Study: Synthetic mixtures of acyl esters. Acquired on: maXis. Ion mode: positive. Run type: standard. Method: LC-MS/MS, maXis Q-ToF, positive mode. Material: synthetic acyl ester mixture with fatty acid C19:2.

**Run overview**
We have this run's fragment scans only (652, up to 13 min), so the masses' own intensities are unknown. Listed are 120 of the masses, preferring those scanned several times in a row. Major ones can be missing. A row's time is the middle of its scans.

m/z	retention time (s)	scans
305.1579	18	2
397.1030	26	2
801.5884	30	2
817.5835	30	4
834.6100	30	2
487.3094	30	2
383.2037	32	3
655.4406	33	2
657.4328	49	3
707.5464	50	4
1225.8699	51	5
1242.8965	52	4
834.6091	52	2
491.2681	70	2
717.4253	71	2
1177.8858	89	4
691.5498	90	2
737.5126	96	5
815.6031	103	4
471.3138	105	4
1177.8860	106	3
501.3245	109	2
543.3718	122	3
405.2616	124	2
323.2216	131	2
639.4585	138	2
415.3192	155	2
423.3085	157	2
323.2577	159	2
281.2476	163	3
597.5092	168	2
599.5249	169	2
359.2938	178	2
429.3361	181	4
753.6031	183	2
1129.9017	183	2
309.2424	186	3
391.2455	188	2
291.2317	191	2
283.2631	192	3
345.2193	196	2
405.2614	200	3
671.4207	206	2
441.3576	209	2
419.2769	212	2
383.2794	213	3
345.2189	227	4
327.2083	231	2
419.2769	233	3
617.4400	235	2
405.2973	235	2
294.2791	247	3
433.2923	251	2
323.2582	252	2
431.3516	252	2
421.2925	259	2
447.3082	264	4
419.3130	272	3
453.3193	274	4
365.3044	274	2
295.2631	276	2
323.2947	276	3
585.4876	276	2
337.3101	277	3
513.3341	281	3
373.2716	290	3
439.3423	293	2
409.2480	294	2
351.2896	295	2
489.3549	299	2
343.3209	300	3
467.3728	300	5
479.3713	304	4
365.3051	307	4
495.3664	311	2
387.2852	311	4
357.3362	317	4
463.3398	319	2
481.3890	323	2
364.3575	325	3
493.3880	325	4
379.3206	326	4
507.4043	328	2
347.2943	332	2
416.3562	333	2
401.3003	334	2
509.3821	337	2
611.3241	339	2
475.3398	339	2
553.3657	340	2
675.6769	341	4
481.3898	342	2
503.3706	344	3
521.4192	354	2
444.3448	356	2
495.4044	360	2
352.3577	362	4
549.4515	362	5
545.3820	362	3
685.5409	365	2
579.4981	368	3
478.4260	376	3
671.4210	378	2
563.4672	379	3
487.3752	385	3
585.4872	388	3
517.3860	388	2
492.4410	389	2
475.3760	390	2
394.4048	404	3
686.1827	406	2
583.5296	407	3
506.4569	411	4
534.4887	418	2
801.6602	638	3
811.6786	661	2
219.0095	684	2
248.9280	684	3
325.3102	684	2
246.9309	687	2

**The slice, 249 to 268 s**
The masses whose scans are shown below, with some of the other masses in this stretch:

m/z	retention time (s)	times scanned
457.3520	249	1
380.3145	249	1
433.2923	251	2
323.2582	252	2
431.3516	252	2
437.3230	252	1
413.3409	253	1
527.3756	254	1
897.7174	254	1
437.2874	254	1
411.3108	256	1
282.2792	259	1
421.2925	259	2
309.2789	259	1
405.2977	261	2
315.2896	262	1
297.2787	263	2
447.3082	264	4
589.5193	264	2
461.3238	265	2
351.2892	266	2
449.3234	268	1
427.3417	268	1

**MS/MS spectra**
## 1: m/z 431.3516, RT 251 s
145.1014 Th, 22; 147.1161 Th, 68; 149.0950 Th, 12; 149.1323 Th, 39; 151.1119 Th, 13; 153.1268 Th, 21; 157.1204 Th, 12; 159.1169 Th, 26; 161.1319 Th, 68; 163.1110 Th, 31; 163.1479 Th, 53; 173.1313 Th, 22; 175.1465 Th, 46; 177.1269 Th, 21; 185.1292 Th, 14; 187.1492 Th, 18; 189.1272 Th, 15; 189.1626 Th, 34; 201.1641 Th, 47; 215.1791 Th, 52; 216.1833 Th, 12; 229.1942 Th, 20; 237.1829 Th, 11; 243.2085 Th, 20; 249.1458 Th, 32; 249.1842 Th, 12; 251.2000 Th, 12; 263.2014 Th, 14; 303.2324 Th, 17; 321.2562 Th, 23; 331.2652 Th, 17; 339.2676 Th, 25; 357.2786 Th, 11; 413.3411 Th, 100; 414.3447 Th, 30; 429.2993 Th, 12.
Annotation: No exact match. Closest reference: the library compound, COC(=O)CCC(C)C1CCC2C3C(O)CC4CC(O)CCC4(C)C3CCC12C ([M+H-H2O]+ 389.3050), shifted by +42.0470 (+C3H6). Ion formula C28H47O3+. The link is tentative.
Peak assignments:
413.3411: C28H45O2+ (H2O lost)
303.2324: C20H31O2+
251.2000: C16H27O2+
249.1842: C16H25O2+
229.1942: C17H25+
215.1791: C16H23+
201.1641: C15H21+
189.1626: C14H21+
189.1272: C13H17O+
177.1269: C12H17O+
173.1313: C13H17+
163.1110: C11H15O+
159.1169: C12H15+

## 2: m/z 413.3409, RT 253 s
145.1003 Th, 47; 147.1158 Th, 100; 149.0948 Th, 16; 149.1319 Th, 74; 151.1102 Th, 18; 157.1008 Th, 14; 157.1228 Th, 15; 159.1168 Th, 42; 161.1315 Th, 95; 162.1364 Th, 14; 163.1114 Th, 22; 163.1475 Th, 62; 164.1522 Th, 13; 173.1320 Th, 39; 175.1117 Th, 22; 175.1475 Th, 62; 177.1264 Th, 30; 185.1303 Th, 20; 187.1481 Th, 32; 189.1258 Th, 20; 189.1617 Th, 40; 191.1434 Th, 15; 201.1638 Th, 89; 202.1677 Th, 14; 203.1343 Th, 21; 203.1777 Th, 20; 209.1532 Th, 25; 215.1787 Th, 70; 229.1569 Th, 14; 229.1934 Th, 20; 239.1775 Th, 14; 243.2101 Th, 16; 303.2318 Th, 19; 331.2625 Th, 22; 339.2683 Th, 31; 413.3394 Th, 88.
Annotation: Ion formula probably C28H45O2+. This scan alone may not settle the call.
Peak assignments:
413.3394: C28H45O2+ precursor
339.2683: C24H35O+ (C4H10O lost)
331.2625: C22H35O2+ (C6H10 lost)
303.2318: C20H31O2+
243.2101: C18H27+
215.1787: C16H23+
209.1532: C13H21O2+
201.1638: C15H21+
191.1434: C13H19O+
187.1481: C14H19+
177.1264: C12H17O+
175.1117: C12H15O+
173.1320: C13H17+
163.1114: C11H15O+
159.1168: C12H15+
157.1228: C9H17O2+
157.1008: C12H13+

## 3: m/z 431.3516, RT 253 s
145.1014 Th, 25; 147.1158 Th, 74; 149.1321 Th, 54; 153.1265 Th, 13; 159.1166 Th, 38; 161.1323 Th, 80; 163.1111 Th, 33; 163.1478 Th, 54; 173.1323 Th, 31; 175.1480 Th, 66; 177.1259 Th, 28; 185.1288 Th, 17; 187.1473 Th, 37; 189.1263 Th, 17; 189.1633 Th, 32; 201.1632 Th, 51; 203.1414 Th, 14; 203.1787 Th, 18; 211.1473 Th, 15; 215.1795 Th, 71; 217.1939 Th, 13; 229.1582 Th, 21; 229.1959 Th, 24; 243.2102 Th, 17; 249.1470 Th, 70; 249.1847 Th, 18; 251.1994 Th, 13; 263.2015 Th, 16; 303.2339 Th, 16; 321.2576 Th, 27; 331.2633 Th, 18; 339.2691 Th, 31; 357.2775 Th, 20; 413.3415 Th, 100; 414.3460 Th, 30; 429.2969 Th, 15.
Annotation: Level 3: related to the [M+H-H2O]+ ion of a known compound, COC(=O)CCC(C)C1CCC2C3C(O)CC4CC(O)CCC4(C)C3CCC12C, with +C3H6 (+42.0470 Da). That gives C28H47O3+. The formula is firmer than the structure.
Peak assignments:
413.3415: C28H45O2+ (H2O lost)
331.2633: C22H35O2+
251.1994: C16H27O2+
249.1847: C16H25O2+
243.2102: C18H27+
229.1582: C16H21O+
217.1939: C16H25+
215.1795: C16H23+
211.1473: C16H19+
203.1787: C15H23+
201.1632: C15H21+
189.1633: C14H21+
189.1263: C13H17O+
187.1473: C14H19+
173.1323: C13H17+
163.1111: C11H15O+
159.1166: C12H15+

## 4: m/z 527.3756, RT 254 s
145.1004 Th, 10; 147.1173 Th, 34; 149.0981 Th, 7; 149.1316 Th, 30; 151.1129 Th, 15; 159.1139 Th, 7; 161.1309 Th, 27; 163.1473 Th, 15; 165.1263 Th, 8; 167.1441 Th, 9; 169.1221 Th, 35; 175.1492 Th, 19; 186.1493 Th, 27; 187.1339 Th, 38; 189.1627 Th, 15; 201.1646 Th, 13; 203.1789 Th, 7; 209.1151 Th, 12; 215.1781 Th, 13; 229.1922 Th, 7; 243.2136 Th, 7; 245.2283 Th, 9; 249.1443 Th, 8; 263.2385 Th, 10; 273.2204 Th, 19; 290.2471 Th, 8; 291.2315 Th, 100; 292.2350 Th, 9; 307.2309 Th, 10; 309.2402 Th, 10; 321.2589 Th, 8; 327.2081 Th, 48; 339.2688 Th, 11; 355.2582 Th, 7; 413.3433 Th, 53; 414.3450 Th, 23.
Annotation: Small ions: 169.1221 C10H17O2+. No formula scored well. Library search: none.

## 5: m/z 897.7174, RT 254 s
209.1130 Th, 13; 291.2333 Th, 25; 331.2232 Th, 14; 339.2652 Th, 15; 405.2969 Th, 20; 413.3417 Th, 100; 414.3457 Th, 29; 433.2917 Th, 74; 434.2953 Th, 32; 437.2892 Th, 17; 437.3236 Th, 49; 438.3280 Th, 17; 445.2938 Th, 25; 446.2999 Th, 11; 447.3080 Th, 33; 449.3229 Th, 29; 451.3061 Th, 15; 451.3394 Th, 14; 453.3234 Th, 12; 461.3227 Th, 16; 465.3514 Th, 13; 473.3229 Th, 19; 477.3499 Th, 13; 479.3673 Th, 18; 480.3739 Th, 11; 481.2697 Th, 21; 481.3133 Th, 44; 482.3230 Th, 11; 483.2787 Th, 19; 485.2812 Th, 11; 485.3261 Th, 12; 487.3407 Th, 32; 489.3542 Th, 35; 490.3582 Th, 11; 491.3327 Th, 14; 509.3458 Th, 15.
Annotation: Ion formula probably C56H97O8+.
Peak assignments:
509.3458: C29H49O7+
489.3542: C30H49O5+
487.3407: C30H47O5+
485.3261: C30H45O5+
482.3230: C27H46O7+•
481.3133: C27H45O7+
480.3739: C36H48+•
479.3673: C36H47+
477.3499: C36H45+
465.3514: C35H45+
451.3394: C27H47O5+
451.3061: C26H43O6+
447.3080: C27H43O5+
445.2938: C27H41O5+
437.3236: C26H45O5+
437.2892: C25H41O6+
413.3417: C28H45O2+

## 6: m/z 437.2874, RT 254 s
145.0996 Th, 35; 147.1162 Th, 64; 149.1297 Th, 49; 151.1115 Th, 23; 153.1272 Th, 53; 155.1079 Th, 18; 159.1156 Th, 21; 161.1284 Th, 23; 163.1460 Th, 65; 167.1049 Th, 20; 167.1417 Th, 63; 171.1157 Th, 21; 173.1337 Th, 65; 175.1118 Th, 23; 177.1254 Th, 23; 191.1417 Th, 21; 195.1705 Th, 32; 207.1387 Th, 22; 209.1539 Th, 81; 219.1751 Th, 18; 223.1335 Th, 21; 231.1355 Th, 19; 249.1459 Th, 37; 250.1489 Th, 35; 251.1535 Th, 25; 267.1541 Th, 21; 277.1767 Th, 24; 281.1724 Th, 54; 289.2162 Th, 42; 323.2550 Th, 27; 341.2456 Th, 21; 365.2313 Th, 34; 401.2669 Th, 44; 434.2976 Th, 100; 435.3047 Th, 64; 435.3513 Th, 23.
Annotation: Likely formula C23H42O6 ([M+Na]+, ion C23H42NaO6+). This scan alone may not settle the call.
Peak assignments:
323.2550: C18H36NaO3+
281.1724: C14H26NaO4+
277.1767: C15H26NaO3+
249.1459: C13H22NaO3+
231.1355: C13H20NaO2+
223.1335: C13H19O3+
209.1539: C13H21O2+
191.1417: C13H19O+
177.1254: C10H18NaO+
175.1118: C12H15O+
171.1157: C13H15+
167.1049: C8H16NaO2+
159.1156: C12H15+

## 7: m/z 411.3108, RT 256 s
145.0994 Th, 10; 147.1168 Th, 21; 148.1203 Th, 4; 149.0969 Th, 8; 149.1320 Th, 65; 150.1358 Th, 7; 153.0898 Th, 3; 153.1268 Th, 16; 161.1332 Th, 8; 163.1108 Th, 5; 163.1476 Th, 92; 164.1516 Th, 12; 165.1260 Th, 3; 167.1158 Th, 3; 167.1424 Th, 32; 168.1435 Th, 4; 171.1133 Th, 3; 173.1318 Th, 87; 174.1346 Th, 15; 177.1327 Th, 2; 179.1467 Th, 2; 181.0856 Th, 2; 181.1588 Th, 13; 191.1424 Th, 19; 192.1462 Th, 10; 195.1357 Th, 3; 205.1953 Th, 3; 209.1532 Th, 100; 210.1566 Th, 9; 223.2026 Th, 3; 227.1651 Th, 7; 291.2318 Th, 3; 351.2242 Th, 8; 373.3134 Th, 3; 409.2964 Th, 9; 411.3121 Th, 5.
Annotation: Likely formula C24H42O5 ([M+H]+, ion C24H43O5+). Class: Fatty Acyls.
Peak assignments:
411.3121: C24H43O5+ precursor
209.1532: C13H21O2+
191.1424: C13H19O+
181.1588: C12H21O+
173.1318: C13H17+
167.1424: C11H19O+
163.1108: C11H15O+

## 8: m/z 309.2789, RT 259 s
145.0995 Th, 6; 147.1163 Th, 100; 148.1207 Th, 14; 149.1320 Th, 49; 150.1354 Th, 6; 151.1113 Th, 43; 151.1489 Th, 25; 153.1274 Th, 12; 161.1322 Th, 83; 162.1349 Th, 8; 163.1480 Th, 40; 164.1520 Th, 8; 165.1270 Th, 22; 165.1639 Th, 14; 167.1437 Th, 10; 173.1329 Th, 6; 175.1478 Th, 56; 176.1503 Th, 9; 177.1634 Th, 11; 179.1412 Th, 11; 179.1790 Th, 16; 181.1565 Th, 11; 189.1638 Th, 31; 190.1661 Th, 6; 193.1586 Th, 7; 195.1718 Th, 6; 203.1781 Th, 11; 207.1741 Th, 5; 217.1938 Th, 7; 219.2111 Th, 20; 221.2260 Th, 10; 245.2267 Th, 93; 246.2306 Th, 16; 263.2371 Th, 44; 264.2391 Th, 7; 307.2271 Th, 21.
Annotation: A weak lead: FA 18:2 ethyl ester, C20H36O2, [M+H]+.
Peak assignments:
263.2371: C18H31O+ (C2H6O lost)
245.2267: C18H29+
221.2260: C16H29+ (C4H8O2 lost)
219.2111: C16H27+ (C4H10O2 lost)
207.1741: C14H23O+
193.1586: C13H21O+
179.1790: C13H23+
177.1634: C13H21+
167.1437: C11H19O+
165.1639: C12H21+
165.1270: C11H17O+

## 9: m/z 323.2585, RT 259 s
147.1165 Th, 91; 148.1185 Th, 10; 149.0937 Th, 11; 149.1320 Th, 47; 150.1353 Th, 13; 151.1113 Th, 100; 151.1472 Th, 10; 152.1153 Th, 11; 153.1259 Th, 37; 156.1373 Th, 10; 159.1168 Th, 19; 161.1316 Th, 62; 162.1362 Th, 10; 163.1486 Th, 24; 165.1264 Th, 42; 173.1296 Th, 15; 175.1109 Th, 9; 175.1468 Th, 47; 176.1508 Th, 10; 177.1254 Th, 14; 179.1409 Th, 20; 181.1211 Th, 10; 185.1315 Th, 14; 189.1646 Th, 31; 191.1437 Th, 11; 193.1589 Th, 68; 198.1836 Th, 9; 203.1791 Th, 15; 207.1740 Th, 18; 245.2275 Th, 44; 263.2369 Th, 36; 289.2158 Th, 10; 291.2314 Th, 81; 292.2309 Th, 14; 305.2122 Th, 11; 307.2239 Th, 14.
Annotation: Likely formula C20H34O3 ([M+H]+, ion C20H35O3+).
Peak assignments:
289.2158: C19H29O2+
263.2369: C18H31O+ (C2H4O2 lost)
207.1740: C14H23O+
203.1791: C15H23+
193.1589: C13H21O+
181.1211: C11H17O2+
175.1109: C12H15O+
165.1264: C11H17O+
159.1168: C12H15+
151.1472: C11H19+

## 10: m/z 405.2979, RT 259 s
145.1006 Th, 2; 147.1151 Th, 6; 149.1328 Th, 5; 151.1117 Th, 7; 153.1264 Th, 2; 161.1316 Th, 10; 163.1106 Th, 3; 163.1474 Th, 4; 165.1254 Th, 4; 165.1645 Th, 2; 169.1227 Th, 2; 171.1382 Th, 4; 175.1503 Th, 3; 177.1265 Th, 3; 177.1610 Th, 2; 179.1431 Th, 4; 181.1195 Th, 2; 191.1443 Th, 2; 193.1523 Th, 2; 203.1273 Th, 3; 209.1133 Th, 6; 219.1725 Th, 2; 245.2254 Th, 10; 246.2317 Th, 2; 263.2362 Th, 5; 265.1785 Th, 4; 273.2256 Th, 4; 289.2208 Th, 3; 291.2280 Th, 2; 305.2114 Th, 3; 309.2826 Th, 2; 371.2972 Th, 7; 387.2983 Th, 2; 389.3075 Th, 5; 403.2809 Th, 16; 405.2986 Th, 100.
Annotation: Ion formula probably C25H41O4+. This scan alone may not settle the call.

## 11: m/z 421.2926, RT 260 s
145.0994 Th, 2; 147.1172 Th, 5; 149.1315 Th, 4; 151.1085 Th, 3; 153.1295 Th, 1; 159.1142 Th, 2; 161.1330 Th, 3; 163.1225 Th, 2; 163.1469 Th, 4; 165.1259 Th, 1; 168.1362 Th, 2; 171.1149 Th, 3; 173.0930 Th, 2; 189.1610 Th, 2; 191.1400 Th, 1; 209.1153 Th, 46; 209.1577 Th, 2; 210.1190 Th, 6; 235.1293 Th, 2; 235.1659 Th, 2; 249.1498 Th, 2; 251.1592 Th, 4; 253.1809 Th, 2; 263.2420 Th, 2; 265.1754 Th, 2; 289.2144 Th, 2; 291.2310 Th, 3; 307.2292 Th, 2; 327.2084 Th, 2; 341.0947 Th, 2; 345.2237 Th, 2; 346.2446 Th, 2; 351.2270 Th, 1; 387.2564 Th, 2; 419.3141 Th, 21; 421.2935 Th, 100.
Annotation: Ion formula probably C23H42NaO5+.
Candidates for C23H42O5 [M+Na]+, with the chance of each:
diethyl 2,2,14,14-tetramethyl-8-oxopentadecanedioate, CCOC(=O)C(C)(C)CCCCCC(=O)CCCCCC(C)(C)C(=O)OCC, p=0.10
CCCCCCCCCC(=O)OCC(C)OC(=O)CCC(=O)CCCCCC (in silico), p=0.04
not listed, p=0.86
Peak assignments:
421.2935: C23H42NaO5+ precursor
235.1659: C13H24NaO2+
209.1153: C10H18NaO3+

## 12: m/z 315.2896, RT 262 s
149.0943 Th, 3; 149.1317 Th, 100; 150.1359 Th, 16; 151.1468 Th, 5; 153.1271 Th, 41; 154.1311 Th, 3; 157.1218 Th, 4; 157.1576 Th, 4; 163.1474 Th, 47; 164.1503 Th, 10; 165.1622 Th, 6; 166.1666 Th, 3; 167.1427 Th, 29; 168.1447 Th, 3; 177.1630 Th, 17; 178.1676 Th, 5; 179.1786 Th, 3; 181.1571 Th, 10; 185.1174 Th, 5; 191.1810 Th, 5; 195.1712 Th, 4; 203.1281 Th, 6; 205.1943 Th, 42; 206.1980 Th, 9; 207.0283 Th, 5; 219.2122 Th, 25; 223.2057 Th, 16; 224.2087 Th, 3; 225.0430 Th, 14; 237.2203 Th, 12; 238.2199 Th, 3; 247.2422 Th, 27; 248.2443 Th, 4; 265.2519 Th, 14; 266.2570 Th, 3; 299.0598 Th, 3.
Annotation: Likely formula C19H38O3 ([M+H]+, ion C19H39O3+). Class: Fatty Acyls.
Peak assignments:
265.2519: C18H33O+
247.2422: C18H31+
237.2203: C16H29O+
167.1427: C11H19O+
157.1576: C10H21O+
157.1218: C9H17O2+

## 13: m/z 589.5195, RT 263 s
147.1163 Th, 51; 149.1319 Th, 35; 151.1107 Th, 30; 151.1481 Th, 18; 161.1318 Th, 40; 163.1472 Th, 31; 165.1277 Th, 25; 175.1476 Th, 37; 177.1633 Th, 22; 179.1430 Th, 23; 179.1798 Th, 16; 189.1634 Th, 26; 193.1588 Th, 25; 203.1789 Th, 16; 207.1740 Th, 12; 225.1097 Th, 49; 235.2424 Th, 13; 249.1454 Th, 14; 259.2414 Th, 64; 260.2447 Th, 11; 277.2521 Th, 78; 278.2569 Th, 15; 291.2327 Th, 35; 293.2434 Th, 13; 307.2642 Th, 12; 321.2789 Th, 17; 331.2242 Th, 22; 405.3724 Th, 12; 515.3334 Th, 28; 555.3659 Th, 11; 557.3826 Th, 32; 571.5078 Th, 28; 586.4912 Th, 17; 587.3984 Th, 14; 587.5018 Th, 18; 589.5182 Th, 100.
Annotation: Composition C38H69O4+; not identified further. Class: Fatty Acyls.
Peak assignments:
589.5182: C38H69O4+ precursor
571.5078: C38H67O3+ (H2O lost)
405.3724: C27H49O2+
321.2789: C21H37O2+
277.2521: C19H33O+
259.2414: C19H31+
235.2424: C17H31+
207.1740: C14H23O+
203.1789: C15H23+
193.1588: C13H21O+
189.1634: C14H21+
179.1798: C13H23+
179.1430: C12H19O+
177.1633: C13H21+
165.1277: C11H17O+
151.1481: C11H19+

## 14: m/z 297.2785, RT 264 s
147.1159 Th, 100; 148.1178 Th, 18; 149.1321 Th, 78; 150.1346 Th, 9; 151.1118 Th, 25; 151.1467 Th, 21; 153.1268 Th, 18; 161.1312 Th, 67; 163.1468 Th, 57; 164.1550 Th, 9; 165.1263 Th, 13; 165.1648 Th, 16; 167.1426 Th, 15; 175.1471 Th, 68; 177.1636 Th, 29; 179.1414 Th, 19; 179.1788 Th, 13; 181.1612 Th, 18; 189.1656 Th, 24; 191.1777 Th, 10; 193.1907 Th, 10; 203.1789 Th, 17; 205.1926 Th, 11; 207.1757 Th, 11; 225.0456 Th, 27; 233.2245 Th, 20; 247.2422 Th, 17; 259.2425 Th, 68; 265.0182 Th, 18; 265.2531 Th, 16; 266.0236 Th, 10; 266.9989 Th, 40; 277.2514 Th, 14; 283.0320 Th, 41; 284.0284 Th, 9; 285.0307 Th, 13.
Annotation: Likely formula C19H36O2 ([M+H]+, ion C19H37O2+).

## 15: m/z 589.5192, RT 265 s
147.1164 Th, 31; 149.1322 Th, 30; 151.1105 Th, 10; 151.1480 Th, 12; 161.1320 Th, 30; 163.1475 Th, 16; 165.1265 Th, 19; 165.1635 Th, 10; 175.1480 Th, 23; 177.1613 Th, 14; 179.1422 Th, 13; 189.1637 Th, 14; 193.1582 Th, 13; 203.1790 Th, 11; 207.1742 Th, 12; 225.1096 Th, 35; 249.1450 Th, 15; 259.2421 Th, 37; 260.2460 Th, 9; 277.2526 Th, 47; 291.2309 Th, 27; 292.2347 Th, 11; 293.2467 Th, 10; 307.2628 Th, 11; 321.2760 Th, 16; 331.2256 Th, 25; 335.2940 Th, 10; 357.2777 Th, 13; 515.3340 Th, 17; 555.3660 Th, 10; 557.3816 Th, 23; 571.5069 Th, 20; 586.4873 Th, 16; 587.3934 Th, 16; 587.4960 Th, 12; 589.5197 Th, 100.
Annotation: Composition C38H69O4+; not identified further.
Peak assignments:
589.5197: C38H69O4+ precursor
571.5069: C38H67O3+ (H2O lost)
335.2940: C22H39O2+
307.2628: C20H35O2+
293.2467: C19H33O2+
277.2526: C19H33O+
259.2421: C19H31+
207.1742: C14H23O+
203.1790: C15H23+
193.1582: C13H21O+
189.1637: C14H21+
179.1422: C12H19O+
165.1635: C12H21+
165.1265: C11H17O+
151.1480: C11H19+

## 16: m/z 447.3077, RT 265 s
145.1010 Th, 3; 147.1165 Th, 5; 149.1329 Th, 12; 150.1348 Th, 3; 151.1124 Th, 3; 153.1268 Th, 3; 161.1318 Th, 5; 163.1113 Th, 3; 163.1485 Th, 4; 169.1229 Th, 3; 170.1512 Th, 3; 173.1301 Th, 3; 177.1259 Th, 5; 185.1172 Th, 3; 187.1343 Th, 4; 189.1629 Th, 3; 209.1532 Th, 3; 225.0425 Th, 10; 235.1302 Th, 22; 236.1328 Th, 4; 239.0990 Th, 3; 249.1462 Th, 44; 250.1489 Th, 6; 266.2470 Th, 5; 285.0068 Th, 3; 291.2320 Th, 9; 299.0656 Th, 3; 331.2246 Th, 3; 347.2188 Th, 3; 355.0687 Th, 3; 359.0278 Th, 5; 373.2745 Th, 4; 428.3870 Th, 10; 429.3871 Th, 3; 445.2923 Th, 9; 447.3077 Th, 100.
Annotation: No formula scored well. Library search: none.

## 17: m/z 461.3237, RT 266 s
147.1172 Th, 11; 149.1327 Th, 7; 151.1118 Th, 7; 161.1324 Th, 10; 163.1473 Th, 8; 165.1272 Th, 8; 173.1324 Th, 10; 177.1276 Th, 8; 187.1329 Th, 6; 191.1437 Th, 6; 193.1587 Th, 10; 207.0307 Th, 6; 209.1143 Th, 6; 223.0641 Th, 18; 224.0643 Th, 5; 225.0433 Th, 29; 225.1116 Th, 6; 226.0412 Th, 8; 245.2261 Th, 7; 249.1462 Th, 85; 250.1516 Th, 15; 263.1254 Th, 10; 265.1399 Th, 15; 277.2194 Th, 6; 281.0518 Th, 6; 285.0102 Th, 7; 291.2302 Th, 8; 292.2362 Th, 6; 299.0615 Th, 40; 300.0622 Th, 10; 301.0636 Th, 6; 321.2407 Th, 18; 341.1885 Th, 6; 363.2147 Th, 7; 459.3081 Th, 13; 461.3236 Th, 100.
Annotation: Ion formula probably C26H46NaO5+. This ion alone may not settle the call.
Peak assignments:
461.3236: C26H46NaO5+ precursor
363.2147: C19H32NaO5+ (C7H14 lost)
265.1399: C13H22NaO4+
263.1254: C13H20NaO4+
249.1462: C13H22NaO3+
245.2261: C18H29+
225.1116: C12H17O4+
209.1143: C10H18NaO3+
193.1587: C13H21O+
187.1329: C10H19O3+
177.1276: C12H17O+
173.1324: C13H17+
165.1272: C11H17O+

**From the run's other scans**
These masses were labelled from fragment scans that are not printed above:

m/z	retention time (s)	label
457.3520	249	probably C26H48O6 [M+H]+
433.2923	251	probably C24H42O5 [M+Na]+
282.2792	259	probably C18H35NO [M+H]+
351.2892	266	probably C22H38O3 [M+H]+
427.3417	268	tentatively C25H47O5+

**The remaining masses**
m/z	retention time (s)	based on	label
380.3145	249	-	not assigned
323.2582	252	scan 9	probably C20H34O3 [M+H]+
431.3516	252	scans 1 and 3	C28H47O3+
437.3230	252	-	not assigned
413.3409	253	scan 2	tentatively C28H45O2+
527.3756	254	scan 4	not assigned
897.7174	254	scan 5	tentatively C56H97O8+
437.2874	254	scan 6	probably C23H42O6 [M+Na]+
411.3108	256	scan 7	probably C24H42O5 [M+H]+
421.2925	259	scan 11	tentatively C23H42NaO5+
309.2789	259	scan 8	tentatively FA 18:2 ethyl ester, C20H36O2 [M+H]+
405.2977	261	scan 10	tentatively C25H41O4+
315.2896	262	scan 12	probably C19H38O3 [M+H]+
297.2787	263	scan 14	probably C19H36O2 [M+H]+
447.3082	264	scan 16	not assigned
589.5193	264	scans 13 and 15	C38H69O4+
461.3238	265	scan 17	tentatively C26H46NaO5+
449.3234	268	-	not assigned